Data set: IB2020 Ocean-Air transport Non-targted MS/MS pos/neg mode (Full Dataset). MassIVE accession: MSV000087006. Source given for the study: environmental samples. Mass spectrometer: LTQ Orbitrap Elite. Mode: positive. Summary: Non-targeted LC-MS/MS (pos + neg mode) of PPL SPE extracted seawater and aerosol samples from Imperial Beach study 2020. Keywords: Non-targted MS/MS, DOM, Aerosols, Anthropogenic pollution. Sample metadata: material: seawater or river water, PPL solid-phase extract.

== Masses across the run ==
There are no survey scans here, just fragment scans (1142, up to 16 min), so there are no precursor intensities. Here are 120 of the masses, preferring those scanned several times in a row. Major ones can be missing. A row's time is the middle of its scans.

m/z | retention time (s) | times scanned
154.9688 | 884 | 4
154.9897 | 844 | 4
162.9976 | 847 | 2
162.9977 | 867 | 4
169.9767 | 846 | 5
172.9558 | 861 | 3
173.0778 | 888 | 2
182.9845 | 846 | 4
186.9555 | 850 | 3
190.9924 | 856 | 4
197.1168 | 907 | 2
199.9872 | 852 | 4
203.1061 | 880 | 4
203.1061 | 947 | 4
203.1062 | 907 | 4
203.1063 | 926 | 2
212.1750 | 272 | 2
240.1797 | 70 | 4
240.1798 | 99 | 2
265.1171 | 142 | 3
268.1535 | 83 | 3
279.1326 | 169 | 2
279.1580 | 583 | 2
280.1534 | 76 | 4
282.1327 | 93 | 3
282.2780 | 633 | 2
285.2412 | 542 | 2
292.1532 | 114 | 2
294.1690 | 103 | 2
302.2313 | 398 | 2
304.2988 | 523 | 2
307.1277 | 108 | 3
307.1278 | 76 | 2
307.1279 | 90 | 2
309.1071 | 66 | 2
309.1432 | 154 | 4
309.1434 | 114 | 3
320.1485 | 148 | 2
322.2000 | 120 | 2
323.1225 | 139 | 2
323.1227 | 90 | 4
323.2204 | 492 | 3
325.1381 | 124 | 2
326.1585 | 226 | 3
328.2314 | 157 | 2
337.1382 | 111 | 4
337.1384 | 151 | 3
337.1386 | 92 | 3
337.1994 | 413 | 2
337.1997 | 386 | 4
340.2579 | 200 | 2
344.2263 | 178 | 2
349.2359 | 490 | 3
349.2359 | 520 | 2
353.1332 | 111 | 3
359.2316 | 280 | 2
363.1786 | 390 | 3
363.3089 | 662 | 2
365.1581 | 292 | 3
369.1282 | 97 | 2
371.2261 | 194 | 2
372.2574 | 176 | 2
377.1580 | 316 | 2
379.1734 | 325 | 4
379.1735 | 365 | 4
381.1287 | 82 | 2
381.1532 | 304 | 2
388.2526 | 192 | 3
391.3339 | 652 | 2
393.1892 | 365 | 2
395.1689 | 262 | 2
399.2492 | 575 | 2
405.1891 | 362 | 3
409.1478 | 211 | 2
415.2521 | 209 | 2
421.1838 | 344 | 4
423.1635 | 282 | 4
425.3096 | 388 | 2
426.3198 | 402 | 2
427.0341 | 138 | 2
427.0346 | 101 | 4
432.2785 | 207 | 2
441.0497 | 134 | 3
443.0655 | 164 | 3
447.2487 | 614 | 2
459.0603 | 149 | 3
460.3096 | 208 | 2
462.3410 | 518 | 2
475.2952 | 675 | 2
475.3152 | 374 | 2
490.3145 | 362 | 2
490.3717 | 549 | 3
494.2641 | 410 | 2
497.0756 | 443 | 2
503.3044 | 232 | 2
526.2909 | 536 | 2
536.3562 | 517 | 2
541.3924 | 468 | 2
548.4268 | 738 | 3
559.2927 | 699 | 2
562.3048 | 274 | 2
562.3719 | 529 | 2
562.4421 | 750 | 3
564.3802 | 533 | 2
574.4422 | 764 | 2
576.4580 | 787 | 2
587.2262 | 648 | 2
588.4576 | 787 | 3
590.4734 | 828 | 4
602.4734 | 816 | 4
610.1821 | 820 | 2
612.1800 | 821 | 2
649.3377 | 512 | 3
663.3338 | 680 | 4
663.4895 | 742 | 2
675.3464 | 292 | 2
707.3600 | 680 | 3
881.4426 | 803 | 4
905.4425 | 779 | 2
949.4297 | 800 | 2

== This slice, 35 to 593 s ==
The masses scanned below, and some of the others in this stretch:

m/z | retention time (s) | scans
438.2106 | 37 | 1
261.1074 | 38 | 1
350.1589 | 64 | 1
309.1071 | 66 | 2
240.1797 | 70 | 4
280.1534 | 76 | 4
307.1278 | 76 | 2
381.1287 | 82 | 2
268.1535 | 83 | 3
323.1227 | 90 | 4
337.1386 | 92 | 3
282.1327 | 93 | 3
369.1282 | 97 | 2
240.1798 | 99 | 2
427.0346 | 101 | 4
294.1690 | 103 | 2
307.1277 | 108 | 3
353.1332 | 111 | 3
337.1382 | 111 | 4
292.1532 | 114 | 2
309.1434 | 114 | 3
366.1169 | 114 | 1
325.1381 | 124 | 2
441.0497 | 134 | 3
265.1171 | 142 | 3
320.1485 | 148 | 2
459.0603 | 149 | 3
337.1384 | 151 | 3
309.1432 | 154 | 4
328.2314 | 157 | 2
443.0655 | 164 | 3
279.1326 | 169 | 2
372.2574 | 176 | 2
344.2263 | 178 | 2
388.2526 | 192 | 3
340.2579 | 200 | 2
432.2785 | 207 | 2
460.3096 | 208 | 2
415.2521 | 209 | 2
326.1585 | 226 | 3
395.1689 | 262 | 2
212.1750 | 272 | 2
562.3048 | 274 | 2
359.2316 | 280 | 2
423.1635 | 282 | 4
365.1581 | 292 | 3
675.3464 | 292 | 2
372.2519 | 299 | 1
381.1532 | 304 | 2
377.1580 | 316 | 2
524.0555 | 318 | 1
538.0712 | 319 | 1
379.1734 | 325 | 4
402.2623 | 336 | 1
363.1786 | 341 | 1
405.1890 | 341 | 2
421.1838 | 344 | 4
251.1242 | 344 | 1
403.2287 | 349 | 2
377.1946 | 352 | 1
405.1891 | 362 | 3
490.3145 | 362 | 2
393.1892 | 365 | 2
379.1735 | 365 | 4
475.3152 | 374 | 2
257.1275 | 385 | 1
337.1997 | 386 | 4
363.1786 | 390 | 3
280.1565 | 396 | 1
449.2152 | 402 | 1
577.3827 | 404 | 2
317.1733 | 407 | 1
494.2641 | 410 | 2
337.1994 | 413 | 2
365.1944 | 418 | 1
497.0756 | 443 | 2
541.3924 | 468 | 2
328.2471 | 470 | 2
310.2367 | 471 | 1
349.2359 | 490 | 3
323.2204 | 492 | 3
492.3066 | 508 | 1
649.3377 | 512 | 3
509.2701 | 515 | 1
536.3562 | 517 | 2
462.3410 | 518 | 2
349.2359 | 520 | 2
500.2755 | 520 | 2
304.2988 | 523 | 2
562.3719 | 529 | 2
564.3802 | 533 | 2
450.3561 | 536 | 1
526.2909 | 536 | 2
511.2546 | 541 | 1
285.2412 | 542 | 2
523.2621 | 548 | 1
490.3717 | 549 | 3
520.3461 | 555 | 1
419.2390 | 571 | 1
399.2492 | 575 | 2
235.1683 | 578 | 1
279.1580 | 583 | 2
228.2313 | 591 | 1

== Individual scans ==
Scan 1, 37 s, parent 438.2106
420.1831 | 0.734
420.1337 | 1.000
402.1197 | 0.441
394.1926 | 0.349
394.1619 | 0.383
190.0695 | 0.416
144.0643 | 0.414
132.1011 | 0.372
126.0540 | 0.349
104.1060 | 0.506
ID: Ion formula probably C22H32NO8+.

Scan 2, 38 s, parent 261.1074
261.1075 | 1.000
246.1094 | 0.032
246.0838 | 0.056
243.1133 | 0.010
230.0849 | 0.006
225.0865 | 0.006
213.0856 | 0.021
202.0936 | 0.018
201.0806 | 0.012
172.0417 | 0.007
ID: Neutral losses: 2 H2O to 225.0865.

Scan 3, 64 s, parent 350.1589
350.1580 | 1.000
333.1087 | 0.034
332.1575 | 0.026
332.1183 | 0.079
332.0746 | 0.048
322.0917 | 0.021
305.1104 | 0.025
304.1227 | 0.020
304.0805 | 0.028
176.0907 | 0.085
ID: Not annotated.

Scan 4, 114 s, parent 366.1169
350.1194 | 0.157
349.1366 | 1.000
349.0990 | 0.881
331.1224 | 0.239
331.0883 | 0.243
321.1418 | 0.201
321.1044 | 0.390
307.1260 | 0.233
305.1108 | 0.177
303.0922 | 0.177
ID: Not annotated.

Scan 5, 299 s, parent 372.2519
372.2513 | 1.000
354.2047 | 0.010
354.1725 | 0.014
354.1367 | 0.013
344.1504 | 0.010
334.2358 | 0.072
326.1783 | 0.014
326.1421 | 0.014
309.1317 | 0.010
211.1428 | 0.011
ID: Ion formula probably C23H34NO3+. A better scan would help confirm this.

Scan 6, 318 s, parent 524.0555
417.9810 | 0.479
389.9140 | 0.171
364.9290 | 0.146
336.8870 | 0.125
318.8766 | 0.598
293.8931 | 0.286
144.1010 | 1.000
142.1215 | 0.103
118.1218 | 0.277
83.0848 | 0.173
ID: Small ions: 144.1010 C7H14NO2+, 142.1215 C8H16NO+, 118.1218 C6H16NO+, 83.0848 C6H11+.

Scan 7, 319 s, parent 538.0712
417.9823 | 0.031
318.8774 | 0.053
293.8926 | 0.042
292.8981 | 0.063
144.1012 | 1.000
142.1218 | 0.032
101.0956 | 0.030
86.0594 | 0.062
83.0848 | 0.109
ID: Small ions: 144.1012 C7H14NO2+, 86.0594 C4H8NO+, 83.0848 C6H11+.

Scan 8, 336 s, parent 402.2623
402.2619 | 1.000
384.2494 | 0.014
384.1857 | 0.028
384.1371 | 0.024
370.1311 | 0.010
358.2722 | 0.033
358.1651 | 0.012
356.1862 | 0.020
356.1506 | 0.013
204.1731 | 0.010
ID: Ion formula probably C24H36NO4+. A better scan would help confirm this.

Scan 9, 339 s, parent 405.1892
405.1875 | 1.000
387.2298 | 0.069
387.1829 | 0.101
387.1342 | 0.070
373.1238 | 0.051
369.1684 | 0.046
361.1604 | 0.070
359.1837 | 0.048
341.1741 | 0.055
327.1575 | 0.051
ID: Likely formula C22H28O7 ([M+H]+, ion C22H29O7+).

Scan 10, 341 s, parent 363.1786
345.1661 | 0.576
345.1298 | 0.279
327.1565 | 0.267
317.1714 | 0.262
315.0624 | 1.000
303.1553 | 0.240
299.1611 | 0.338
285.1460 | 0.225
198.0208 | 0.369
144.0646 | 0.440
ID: Neutral losses: H2O to 345.1661, 2 H2O to 327.1565, CH2O2 to 317.1714, CH2O2 + H2O to 299.1611. Small ions: 144.0646 C6H10NO3+.

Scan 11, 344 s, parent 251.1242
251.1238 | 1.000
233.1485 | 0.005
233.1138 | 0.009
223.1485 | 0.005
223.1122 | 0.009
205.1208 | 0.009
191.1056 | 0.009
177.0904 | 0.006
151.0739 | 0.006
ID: Likely formula C12H20O4 ([M+Na]+, ion C12H20NaO4+). Confidence 0.94.
Assigned peaks:
151.0739: C9H11O2+
177.0904: C11H13O2+
191.1056: C12H15O2+
233.1138: C12H18NaO3+
251.1238: C12H20NaO4+ precursor

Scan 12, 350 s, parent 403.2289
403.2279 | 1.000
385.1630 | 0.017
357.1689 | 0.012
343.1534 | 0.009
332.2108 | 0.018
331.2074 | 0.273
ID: The ion is C18H36NaO8+. A better scan would help confirm this. Confidence 0.93.
Assigned peaks:
331.2074: C15H32NaO6+
403.2279: C18H36NaO8+ precursor

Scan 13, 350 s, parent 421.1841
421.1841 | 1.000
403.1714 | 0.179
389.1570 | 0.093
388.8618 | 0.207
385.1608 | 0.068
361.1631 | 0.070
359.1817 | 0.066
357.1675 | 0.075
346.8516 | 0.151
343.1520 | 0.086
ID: Likely formula C22H28O8 ([M+H]+, ion C22H29O8+). Confidence 0.89.
Assigned peaks:
343.1520: C20H23O5+
357.1675: C21H25O5+
361.1631: C20H25O6+
385.1608: C22H25O6+
389.1570: C21H25O7+
403.1714: C22H27O7+
421.1841: C22H29O8+ precursor

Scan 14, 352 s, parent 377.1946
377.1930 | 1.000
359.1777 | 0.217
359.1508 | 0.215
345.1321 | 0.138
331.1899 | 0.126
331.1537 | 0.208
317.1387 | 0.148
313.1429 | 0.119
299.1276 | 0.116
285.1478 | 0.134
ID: No confident match or formula.

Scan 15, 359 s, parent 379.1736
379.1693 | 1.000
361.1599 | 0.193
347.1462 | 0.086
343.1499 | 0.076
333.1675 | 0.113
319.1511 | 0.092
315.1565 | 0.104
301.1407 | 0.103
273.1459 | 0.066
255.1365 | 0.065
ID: Neutral losses: CH4O to 347.1462, CH2O2 to 333.1675, C2H4O2 to 319.1511, CH2O2 + H2O to 315.1565.

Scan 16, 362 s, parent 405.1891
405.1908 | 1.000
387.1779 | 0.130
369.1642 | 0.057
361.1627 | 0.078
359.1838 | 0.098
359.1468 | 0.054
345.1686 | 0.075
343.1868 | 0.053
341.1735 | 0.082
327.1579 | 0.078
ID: Tentative formulas, best first: C23H25N4O3+, score 0.15. Neutral losses: H2O to 387.1779, CH2O2 to 359.1838, C2H4O2 to 345.1686, CH2O2 + H2O to 341.1735.

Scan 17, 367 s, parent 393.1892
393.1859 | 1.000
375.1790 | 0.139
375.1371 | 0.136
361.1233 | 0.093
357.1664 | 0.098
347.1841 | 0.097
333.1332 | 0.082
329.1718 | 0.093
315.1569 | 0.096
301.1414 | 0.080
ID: Likely formula C21H28O7 ([M+H]+, ion C21H29O7+). Confidence 0.75.
Assigned peaks:
301.1414: C18H21O4+
315.1569: C19H23O4+
329.1718: C20H25O4+
347.1841: C20H27O5+
357.1664: C21H25O5+
375.1790: C21H27O6+
393.1859: C21H29O7+ precursor

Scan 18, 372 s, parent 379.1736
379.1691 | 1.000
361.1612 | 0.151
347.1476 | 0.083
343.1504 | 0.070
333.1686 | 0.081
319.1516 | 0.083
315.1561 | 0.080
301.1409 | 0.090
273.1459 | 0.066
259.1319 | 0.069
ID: Tentative formulas, best first: C20H27O7+, score 0.94. The first would be C20H26O7 as [M+H]+. If C20H27O7+: fragment formulas: 361.1612 C20H25O6+, 347.1476 C19H23O6+, 333.1686 C19H25O5+, 319.1516 C18H23O5+, 315.1561 C19H23O4+, 301.1409 C18H21O4+, 273.1459 C17H21O3+, 259.1319 C16H19O3+. Neutral losses: H2O to 361.1612, CH4O to 347.1476, CH2O2 to 333.1686, C2H4O2 to 319.1516.

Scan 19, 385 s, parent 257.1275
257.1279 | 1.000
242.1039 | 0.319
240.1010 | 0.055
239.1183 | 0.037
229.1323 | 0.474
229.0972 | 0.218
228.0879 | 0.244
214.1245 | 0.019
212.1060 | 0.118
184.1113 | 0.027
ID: The ion is C15H17N2O2+. Confidence 1.00.
Assigned peaks:
184.1113: C13H14N+
212.1060: C14H14NO+
228.0879: C13H12N2O2+•
229.1323: C14H17N2O+
240.1010: C15H14NO2+
242.1039: C14H14N2O2+•
257.1279: C15H17N2O2+ precursor

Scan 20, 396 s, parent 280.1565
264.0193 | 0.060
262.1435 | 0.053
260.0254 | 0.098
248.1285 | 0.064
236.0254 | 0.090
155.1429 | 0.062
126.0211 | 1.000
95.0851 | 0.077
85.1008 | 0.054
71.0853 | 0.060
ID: Likely formula C12H25NO4S ([M+H]+, ion C12H26NO4S+). Confidence 0.95. Class: Fatty Acyls.
Assigned peaks:
71.0853: C5H11+
85.1008: C6H13+
95.0851: C7H11+
126.0211: C2H8NO3S+
155.1429: C10H19O+

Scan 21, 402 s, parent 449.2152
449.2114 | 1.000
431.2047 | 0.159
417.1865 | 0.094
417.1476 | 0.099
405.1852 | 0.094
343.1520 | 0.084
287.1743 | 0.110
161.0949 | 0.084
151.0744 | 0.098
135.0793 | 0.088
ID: The ion is C24H33O8+. Confidence 0.99.
Assigned peaks:
135.0793: C9H11O+
151.0744: C9H11O2+
161.0949: C11H13O+
343.1520: C20H23O5+
431.2047: C24H31O7+
449.2114: C24H33O8+ precursor

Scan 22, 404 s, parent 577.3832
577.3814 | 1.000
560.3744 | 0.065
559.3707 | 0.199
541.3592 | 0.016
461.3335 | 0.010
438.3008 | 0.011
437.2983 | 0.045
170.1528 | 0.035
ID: Ion formula probably C32H53N2O7+. Confidence 0.66.
Assigned peaks:
170.1528: C10H20NO+
437.2983: C24H41N2O5+
461.3335: C27H45N2O4+
541.3592: C32H49N2O5+
559.3707: C32H51N2O6+
577.3814: C32H53N2O7+ precursor

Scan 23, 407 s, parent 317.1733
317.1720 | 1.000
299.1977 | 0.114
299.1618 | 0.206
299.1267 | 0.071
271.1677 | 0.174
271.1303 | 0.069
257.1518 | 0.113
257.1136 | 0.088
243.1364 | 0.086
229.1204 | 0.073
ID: The ion is C19H25O4+. Confidence 0.99.
Assigned peaks:
229.1204: C15H17O2+
243.1364: C16H19O2+
257.1518: C17H21O2+
271.1303: C17H19O3+
271.1677: C18H23O2+
299.1618: C19H23O3+
317.1720: C19H25O4+ precursor

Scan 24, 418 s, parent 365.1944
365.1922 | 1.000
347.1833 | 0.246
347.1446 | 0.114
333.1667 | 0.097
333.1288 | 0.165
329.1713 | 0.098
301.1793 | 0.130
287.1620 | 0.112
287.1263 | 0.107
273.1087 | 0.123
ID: The ion is C20H29O6+. Confidence 0.99.
Assigned peaks:
287.1263: C17H19O4+
287.1620: C18H23O3+
333.1667: C19H25O5+
347.1833: C20H27O5+
365.1922: C20H29O6+ precursor

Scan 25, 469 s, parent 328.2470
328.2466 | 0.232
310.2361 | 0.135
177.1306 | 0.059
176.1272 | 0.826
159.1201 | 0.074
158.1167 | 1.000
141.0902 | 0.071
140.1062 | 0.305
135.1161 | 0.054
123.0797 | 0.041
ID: [M+H]+ of C18H33NO4; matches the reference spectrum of CC(C)CC1NC(=O)CCCCCCCC(C)OC(=O)CC1O.
Assigned peaks:
123.0797: C8H11O+
135.1161: C10H15+
140.1062: C8H14NO+
158.1167: C8H16NO2+
176.1272: C8H18NO3+
310.2361: C18H32NO3+
328.2466: C18H34NO4+ precursor

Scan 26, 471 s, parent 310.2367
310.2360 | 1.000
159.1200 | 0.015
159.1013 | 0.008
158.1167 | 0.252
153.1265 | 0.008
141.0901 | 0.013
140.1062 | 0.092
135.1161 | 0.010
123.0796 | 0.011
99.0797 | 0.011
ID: Comes out with scan 25, and the two masses fit one molecule, C18H33NO4, as [M+H]+ there and [M+H-H2O]+ here. That would make the ion C18H32NO3+.
Assigned peaks:
99.0797: C6H11O+
123.0796: C8H11O+
135.1161: C10H15+
140.1062: C8H14NO+
141.0901: C8H13O2+
158.1167: C8H16NO2+
310.2360: C18H32NO3+ precursor

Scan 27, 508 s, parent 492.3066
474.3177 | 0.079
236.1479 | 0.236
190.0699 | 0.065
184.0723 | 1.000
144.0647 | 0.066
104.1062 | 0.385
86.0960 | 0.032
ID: LPC 16:2, C24H46NO7P, [M+H]+; lysophosphatidylcholine by its class-specific fragments.
Assigned peaks:
104.1062: C5H14NO+
144.0647: C6H10NO3+
184.0723: C5H15NO4P+

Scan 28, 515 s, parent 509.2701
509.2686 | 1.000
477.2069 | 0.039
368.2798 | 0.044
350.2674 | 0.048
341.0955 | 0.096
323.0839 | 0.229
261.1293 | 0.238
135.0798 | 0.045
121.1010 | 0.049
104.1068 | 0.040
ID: Small ions: 135.0798 C9H11O+, 104.1068 C5H14NO+. Possible markers: 104.1068 (choline).

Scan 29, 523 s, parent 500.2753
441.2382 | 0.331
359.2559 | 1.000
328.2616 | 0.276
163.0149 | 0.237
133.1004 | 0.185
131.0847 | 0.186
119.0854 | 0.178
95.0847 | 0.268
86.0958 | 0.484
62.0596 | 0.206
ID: The ion is C25H43NO7P+. Confidence 0.99.
Assigned peaks:
62.0596: C2H8NO+
86.0958: C5H12N+
95.0847: C7H11+
119.0854: C9H11+
131.0847: C10H11+
133.1004: C10H13+
163.0149: C5H8O4P+
328.2616: C22H34NO+
359.2559: C23H35O3+
441.2382: C23H38O6P+

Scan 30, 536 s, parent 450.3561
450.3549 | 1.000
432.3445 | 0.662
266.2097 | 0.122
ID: The ion is C27H48NO4+. Confidence 1.00.
Assigned peaks:
266.2097: C16H28NO2+
432.3445: C27H46NO3+
450.3549: C27H48NO4+ precursor

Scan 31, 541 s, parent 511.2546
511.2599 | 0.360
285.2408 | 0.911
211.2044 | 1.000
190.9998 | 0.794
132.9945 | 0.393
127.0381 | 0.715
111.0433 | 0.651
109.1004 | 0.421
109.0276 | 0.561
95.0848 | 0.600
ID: Tentatively the lipid SQMG 14:0 (C23H44O11S, [M+H-H2O]+). Confidence 0.51.
Assigned peaks:
95.0848: C7H11+
109.0276: C6H5O2+
109.1004: C8H13+
111.0433: C6H7O2+
127.0381: C6H7O3+
132.9945: C4H5O3S+
190.9998: C6H7O5S+
211.2044: C14H27O+
285.2408: C17H33O3+
511.2599: C23H43O10S+ precursor

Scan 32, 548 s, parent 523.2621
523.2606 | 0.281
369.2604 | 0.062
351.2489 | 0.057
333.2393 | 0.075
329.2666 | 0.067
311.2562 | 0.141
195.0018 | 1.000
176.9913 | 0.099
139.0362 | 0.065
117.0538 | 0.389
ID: Likely formula C22H45O10P ([M+Na]+, ion C22H45NaO10P+). Confidence 0.97.
Assigned peaks:
117.0538: C5H9O3+
139.0362: C5H8NaO3+
176.9913: C3H7NaO5P+
195.0018: C3H9NaO6P+
311.2562: C19H35O3+
329.2666: C19H37O4+
333.2393: C21H33O3+
351.2489: C19H36NaO4+
369.2604: C21H37O5+
523.2606: C22H45NaO10P+ precursor

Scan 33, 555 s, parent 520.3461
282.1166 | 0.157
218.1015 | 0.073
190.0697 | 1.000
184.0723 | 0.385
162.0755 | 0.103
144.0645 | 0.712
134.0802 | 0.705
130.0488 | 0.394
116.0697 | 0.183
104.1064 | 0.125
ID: Small ions: 162.0755 C6H12NO4+, 144.0645 C6H10NO3+, 134.0802 C5H12NO3+, 130.0488 C5H8NO3+, 116.0697 C5H10NO2+, 104.1064 C5H14NO+.

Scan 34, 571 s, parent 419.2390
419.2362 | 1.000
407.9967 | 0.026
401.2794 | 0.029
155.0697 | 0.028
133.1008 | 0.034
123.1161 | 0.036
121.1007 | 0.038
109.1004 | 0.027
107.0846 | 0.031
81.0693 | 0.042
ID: Ion formula probably C22H36NaO6+. Confidence 0.57.
Assigned peaks:
81.0693: C6H9+
107.0846: C8H11+
109.1004: C8H13+
121.1007: C9H13+
123.1161: C9H15+
133.1008: C10H13+
155.0697: C8H11O3+
419.2362: C22H36NaO6+ precursor

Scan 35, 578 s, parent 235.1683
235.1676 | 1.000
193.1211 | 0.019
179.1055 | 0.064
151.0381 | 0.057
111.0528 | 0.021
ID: The ion is C15H23O2+. Confidence 0.96.
Assigned peaks:
179.1055: C11H15O2+
193.1211: C12H17O2+
235.1676: C15H23O2+ precursor

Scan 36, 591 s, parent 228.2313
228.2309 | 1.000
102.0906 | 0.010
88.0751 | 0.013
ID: [M+H]+ of C14H29NO: Tetradecanamide, CCCCCCCCCCCCCC(N)=O, or an isomer much like it. Confidence 0.91.
Assigned peaks:
88.0751: C4H10NO+
102.0906: C5H12NO+
228.2309: C14H30NO+ precursor

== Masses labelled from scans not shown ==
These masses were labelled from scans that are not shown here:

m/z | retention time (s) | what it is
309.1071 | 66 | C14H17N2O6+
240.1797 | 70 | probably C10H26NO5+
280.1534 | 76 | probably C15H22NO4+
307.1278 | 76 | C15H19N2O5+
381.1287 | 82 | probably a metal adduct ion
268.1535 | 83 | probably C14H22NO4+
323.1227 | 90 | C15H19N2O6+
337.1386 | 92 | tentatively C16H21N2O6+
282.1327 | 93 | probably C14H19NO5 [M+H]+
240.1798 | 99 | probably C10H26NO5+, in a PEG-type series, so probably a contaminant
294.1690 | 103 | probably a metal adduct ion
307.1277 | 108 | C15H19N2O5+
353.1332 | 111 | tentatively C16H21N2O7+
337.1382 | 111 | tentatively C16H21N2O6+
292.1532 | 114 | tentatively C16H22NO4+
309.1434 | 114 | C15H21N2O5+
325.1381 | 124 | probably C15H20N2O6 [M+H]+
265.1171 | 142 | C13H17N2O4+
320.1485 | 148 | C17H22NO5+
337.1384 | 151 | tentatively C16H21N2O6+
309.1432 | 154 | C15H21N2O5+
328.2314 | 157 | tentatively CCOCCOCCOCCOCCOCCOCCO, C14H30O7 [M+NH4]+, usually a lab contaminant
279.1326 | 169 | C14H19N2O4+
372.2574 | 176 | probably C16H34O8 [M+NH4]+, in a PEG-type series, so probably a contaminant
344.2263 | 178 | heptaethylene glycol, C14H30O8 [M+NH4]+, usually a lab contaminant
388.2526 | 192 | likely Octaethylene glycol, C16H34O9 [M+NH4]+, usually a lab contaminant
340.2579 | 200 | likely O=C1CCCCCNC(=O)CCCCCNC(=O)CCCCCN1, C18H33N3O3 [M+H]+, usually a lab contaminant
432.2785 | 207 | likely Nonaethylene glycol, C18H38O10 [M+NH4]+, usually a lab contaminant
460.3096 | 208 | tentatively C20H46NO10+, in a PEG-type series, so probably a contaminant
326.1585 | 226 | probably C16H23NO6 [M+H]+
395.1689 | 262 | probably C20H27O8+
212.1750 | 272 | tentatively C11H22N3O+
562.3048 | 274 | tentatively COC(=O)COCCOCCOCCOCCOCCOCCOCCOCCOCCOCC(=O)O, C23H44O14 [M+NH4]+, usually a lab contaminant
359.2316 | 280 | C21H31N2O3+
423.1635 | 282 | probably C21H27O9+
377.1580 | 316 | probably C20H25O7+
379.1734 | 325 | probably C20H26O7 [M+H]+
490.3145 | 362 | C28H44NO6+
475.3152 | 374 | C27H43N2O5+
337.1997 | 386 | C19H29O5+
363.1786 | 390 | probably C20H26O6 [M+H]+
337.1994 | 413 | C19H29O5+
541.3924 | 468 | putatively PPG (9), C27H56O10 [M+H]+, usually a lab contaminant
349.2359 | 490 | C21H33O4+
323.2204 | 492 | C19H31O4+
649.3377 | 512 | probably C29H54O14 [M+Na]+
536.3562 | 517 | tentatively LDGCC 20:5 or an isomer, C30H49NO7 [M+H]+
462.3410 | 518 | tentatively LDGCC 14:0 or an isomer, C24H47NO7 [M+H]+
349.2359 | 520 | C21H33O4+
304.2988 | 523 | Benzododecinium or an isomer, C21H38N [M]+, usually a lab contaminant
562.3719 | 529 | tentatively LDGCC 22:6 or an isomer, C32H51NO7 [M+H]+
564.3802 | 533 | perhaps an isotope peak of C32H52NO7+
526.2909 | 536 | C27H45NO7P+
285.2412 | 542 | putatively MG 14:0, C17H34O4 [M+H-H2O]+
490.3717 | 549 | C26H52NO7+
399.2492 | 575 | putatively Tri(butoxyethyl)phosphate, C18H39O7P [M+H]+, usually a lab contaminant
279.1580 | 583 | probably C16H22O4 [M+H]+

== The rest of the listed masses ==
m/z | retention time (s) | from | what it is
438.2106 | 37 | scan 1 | tentatively C22H32NO8+
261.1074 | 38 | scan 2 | unassigned
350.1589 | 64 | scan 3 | unassigned
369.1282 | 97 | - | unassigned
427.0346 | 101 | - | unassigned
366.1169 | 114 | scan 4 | unassigned
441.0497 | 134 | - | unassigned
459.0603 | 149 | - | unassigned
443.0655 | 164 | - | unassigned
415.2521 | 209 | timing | probably [M+H]+ of the molecule that gives 432.2785 (likely Nonaethylene glycol), usually a lab contaminant
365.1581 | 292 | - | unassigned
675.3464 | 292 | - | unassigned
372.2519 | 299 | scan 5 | tentatively C23H34NO3+
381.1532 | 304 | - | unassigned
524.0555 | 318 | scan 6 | unassigned
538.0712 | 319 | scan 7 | unassigned
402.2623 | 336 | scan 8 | tentatively C24H36NO4+
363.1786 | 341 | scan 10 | unassigned
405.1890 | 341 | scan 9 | probably C22H28O7 [M+H]+
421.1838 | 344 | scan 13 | probably C22H28O8 [M+H]+
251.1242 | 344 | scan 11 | probably C12H20O4 [M+Na]+
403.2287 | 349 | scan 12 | probably C18H36NaO8+
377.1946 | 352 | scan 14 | unassigned
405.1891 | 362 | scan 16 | unassigned
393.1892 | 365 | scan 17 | probably C21H28O7 [M+H]+
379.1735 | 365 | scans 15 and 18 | unassigned
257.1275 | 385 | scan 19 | C15H17N2O2+
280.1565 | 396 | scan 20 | probably C12H25NO4S [M+H]+
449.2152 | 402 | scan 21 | C24H33O8+
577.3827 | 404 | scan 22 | tentatively C32H53N2O7+
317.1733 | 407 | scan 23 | C19H25O4+
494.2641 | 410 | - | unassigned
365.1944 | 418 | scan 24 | C20H29O6+
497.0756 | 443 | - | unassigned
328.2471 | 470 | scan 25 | putatively CC(C)CC1NC(=O)CCCCCCCC(C)OC(=O)CC1O, C18H33NO4 [M+H]+
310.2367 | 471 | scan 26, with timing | probably [M+H-H2O]+ of the molecule that gives 328.2471 (putatively CC(C)CC1NC(=O)CCCCCCCC(C)OC(=O)CC1O)
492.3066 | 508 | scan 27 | LPC 16:2, C24H46NO7P [M+H]+
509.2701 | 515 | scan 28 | unassigned
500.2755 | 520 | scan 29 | C25H43NO7P+
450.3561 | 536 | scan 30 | C27H48NO4+
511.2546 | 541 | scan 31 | tentatively SQMG 14:0, C23H44O11S [M+H-H2O]+
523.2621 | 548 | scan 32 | probably C22H45O10P [M+Na]+
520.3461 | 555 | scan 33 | unassigned
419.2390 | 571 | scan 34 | tentatively C22H36NaO6+
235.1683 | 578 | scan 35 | C15H23O2+
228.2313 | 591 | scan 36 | Tetradecanamide or an isomer, C14H29NO [M+H]+, usually a lab contaminant

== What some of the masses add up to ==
- At 207 s, 2 masses probably come from one molecule, likely Nonaethylene glycol (C18H38O10), usually a lab contaminant: 432.2785 [M+NH4]+ and 415.2521 [M+H]+.
- At 470 s, 2 masses probably come from one molecule, putatively CC(C)CC1NC(=O)CCCCCCCC(C)OC(=O)CC1O (C18H33NO4): 328.2471 [M+H]+ and 310.2367 [M+H-H2O]+.